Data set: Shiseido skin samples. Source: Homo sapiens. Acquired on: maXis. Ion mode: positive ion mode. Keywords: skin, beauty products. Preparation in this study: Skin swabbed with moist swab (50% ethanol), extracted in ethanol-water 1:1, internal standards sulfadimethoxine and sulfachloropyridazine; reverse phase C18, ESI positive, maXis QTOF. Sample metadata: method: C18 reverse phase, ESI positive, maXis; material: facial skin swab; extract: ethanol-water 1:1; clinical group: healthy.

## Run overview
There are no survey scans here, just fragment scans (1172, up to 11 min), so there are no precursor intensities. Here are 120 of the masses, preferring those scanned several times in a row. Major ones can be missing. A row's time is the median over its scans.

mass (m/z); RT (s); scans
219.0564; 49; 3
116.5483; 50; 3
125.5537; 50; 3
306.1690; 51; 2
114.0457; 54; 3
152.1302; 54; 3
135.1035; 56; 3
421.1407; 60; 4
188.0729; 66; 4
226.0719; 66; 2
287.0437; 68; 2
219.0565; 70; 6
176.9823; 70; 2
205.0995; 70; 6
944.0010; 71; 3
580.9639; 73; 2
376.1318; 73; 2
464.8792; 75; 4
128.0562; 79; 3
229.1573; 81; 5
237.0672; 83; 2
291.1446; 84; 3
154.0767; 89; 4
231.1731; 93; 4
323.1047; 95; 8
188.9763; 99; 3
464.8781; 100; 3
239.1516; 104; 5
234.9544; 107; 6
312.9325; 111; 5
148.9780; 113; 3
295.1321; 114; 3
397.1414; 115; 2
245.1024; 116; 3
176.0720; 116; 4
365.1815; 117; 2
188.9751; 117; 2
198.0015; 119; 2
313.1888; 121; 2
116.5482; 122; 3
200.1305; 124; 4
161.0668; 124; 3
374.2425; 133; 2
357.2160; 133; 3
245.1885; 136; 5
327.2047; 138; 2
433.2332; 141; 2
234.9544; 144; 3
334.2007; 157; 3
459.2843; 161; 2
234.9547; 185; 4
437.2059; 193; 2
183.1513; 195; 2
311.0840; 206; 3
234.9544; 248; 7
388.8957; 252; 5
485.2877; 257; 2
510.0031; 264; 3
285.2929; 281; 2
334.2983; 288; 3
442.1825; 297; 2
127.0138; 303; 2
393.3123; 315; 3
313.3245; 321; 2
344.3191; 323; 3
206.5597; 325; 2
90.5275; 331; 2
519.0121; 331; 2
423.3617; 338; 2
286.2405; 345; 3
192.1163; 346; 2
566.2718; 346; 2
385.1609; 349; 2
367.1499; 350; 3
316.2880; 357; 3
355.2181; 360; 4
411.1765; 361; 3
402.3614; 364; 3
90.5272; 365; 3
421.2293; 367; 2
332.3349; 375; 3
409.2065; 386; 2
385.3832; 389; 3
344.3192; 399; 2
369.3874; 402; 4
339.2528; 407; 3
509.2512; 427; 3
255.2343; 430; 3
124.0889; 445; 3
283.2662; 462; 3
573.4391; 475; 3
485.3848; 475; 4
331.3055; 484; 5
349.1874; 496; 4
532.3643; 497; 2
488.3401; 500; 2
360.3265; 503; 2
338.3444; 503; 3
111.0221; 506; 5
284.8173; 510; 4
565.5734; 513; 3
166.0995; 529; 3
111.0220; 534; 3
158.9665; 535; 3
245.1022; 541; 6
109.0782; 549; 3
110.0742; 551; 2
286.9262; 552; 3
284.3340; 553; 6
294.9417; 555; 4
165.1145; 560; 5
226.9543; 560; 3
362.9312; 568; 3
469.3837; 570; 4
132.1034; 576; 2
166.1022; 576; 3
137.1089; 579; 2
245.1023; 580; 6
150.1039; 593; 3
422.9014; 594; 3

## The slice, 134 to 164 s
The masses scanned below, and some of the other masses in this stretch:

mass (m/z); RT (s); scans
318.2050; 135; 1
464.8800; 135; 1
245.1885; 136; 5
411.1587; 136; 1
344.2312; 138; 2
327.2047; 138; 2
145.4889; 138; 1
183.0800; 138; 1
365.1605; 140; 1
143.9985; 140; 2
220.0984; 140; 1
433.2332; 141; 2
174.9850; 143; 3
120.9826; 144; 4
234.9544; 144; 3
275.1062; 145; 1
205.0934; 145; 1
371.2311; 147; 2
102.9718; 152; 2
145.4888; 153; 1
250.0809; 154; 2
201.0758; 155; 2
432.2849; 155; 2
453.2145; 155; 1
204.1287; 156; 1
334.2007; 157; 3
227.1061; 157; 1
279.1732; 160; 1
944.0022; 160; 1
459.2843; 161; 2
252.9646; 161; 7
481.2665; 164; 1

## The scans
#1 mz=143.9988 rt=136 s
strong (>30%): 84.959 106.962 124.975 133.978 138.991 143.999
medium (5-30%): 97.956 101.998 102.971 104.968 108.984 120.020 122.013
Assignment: Reads as inorganic or metal-containing ion.

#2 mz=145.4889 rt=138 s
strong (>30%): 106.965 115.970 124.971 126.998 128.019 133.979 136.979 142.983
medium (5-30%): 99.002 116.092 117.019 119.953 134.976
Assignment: Reads as inorganic or metal-containing ion.

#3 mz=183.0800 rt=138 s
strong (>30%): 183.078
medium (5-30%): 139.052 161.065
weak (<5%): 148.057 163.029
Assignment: Reads as inorganic or metal-containing ion. This scan alone may not settle the call.

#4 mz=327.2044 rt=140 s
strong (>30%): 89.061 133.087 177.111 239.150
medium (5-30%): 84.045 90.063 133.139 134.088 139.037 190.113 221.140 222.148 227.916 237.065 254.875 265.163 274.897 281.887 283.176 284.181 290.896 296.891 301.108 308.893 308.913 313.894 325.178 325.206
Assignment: Likely heptaethylene glycol, OCCOCCOCCOCCOCCOCCOCCO (C14H30O8, [M+H]+). Likely class: Organooxygen compounds.
Assigned peaks:
89.061 C4H9O2+
133.087 C6H13O3+ loss of C8H18O5
139.037 C7H7O3+
177.111 C8H17O4+ loss of C6H14O4
221.140 C10H21O5+ loss of C4H10O3
239.150 C10H23O6+ loss of C4H8O2
265.163 C12H25O6+ loss of C2H6O2
283.176 C12H27O7+ loss of C2H4O
Candidates for C14H30O8 [M+H]+, with the chance of each:
heptaethylene glycol, OCCOCCOCCOCCOCCOCCOCCO 89%
none of these 11%

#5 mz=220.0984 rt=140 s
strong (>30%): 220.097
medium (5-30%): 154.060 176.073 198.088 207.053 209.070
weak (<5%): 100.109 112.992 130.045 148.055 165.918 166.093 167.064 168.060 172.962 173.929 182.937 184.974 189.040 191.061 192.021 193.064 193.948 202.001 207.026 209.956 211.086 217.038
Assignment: Best ion formula, uncertain: C12H14NO3+. This scan alone may not settle the call.

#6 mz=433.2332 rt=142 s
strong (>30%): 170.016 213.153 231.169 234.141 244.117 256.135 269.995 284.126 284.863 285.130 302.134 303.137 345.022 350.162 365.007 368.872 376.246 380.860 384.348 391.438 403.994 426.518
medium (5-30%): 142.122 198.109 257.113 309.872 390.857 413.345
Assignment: The ion is C18H33N4O8+. This scan alone may not settle the call.

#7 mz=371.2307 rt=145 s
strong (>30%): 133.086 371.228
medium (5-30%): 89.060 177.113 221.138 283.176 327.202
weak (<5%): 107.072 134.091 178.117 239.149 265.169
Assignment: Likely Octaethylene glycol, OCCOCCOCCOCCOCCOCCOCCOCCO (C16H34O9, [M+H]+). Likely class: Organooxygen compounds.
Assigned peaks:
89.060 C4H9O2+
133.086 C6H13O3+
177.113 C8H17O4+ loss of C8H18O5
221.138 C10H21O5+ loss of C6H14O4
239.149 C10H23O6+ loss of C6H12O3
283.176 C12H27O7+ loss of C4H8O2
327.202 C14H31O8+ loss of C2H4O
371.228 C16H35O9+ precursor
Candidates for C16H34O9 [M+H]+, with the chance of each:
Octaethylene glycol, OCCOCCOCCOCCOCCOCCOCCOCCO 86%
none of these 14%

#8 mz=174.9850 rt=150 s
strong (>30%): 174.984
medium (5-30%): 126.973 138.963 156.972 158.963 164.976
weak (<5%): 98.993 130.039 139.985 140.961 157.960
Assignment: Reads as inorganic or metal-containing ion. This scan alone may not settle the call.

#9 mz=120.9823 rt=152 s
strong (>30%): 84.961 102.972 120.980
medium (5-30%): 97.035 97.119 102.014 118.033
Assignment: Reads as inorganic or metal-containing ion. This scan alone may not settle the call.

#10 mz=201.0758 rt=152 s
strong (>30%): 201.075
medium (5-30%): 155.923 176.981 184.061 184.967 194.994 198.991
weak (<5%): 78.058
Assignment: Reads as inorganic or metal-containing ion. This scan alone may not settle the call.

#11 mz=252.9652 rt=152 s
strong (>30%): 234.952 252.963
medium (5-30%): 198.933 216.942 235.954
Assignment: Reads as inorganic or metal-containing ion.

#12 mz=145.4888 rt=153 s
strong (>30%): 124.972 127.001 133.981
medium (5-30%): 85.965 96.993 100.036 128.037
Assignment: Reads as inorganic or metal-containing ion. This scan alone may not settle the call.

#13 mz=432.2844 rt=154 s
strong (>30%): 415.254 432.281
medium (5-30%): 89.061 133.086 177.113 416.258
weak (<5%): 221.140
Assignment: Likely Nonaethylene glycol, OCCOCCOCCOCCOCCOCCOCCOCCOCCO (C18H38O10, [M+NH4]+). Likely class: Organooxygen compounds.
Assigned peaks:
89.061 C4H9O2+
133.086 C6H13O3+
177.113 C8H17O4+
221.140 C10H21O5+
415.254 C18H39O10+ loss of NH3
432.281 C18H42NO10+ precursor
Candidates for C18H38O10 [M+NH4]+, with the chance of each:
Nonaethylene glycol, OCCOCCOCCOCCOCCOCCOCCOCCOCCO 87%
none of these 13%

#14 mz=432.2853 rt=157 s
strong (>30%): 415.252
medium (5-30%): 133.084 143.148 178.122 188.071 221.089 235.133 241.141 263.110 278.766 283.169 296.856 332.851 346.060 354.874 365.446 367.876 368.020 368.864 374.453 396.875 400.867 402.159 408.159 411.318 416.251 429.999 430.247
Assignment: Best ion formula, uncertain: C18H42NO10+. This scan alone may not settle the call. Some main peaks are unassigned, so the spectrum may be mixed.

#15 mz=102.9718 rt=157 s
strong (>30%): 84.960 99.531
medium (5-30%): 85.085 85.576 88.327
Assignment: Reads as inorganic or metal-containing ion. This scan alone may not settle the call.

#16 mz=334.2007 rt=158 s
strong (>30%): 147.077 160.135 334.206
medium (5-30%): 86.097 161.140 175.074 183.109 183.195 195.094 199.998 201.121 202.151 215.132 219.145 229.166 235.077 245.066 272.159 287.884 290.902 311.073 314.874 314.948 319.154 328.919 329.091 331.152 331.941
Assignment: By mass alone: 160.135 C8H18NO2+, 86.097 C5H12N+. Possible markers: 86.097 (leucine or isoleucine immonium).

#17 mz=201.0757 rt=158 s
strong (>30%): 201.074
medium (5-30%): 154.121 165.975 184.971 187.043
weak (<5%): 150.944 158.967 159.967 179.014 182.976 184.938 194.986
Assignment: Reads as inorganic or metal-containing ion. This scan alone may not settle the call.

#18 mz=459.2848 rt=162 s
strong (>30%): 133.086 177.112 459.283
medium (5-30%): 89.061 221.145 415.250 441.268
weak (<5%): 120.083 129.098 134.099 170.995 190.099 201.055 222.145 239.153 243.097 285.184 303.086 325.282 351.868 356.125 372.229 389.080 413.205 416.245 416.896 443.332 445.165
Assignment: Likely decaethylene glycol, OCCOCCOCCOCCOCCOCCOCCOCCOCCOCCO (C20H42O11, [M+H]+). Likely class: Organooxygen compounds.
Assigned peaks:
89.061 C4H9O2+
133.086 C6H13O3+
177.112 C8H17O4+
201.055 C12H9O3+
415.250 C18H39O10+ loss of C2H4O
441.268 C20H41O10+ loss of H2O
459.283 C20H43O11+ precursor
Candidates for C20H42O11 [M+H]+, with the chance of each:
decaethylene glycol, OCCOCCOCCOCCOCCOCCOCCOCCOCCOCCO 80%
none of these 20%

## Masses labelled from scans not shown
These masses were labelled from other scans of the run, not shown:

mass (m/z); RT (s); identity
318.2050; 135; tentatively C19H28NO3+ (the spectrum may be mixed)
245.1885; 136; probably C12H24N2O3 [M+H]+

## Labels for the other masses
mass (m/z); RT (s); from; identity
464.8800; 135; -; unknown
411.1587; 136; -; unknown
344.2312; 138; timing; probably [M+NH4]+ of the molecule that gives 327.2047 (likely heptaethylene glycol), usually a lab contaminant
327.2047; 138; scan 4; likely heptaethylene glycol, C14H30O8 [M+H]+, usually a lab contaminant
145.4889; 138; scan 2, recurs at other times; probably an inorganic or metal-containing ion (perhaps background, or a peak's tail)
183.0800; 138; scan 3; probably an inorganic or metal-containing ion, in a PEG-type series, so probably a contaminant
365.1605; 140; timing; probably [M+K]+ of the molecule that gives 327.2047 (likely heptaethylene glycol), usually a lab contaminant
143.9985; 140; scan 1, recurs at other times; probably an inorganic or metal-containing ion (perhaps background, or a peak's tail)
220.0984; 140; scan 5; tentatively C12H14NO3+
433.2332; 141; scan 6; probably C18H33N4O8+
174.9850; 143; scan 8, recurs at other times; probably an inorganic or metal-containing ion (perhaps background, or a peak's tail)
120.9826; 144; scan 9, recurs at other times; probably an inorganic or metal-containing ion (perhaps background, or a peak's tail)
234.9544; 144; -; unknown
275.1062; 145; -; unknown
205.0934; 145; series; likely an ethoxylated polymer, one of a series 44.026 Da apart in neutral mass
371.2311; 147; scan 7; likely Octaethylene glycol, C16H34O9 [M+H]+, usually a lab contaminant
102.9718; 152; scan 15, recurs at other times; probably an inorganic or metal-containing ion (perhaps background, or a peak's tail)
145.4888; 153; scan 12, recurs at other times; probably an inorganic or metal-containing ion (perhaps background, or a peak's tail)
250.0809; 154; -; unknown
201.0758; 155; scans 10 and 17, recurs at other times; probably an inorganic or metal-containing ion (perhaps background, or a peak's tail)
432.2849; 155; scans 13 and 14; likely Nonaethylene glycol, C18H38O10 [M+NH4]+, usually a lab contaminant
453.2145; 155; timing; probably [M+K]+ of the molecule that gives 432.2849 (likely Nonaethylene glycol), usually a lab contaminant
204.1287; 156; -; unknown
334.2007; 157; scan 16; unknown
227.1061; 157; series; likely an ethoxylated polymer, one of a series 44.026 Da apart in neutral mass
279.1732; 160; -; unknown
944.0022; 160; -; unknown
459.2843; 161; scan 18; likely decaethylene glycol, C20H42O11 [M+H]+, usually a lab contaminant
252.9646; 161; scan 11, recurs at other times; probably an inorganic or metal-containing ion (perhaps background, or a peak's tail)
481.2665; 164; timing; probably [M+Na]+ of the molecule that gives 459.2843 (likely decaethylene glycol), usually a lab contaminant

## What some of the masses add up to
- At 138 s, 3 masses probably come from one molecule, likely heptaethylene glycol (C14H30O8), usually a lab contaminant: 327.2047 [M+H]+, 344.2312 [M+NH4]+ and 365.1605 [M+K]+.
- At 155 s, 2 masses probably come from one molecule, likely Nonaethylene glycol (C18H38O10), usually a lab contaminant: 432.2849 [M+NH4]+ and 453.2145 [M+K]+.
- At 161 s, 2 masses probably come from one molecule, likely decaethylene glycol (C20H42O11), usually a lab contaminant: 459.2843 [M+H]+ and 481.2665 [M+Na]+.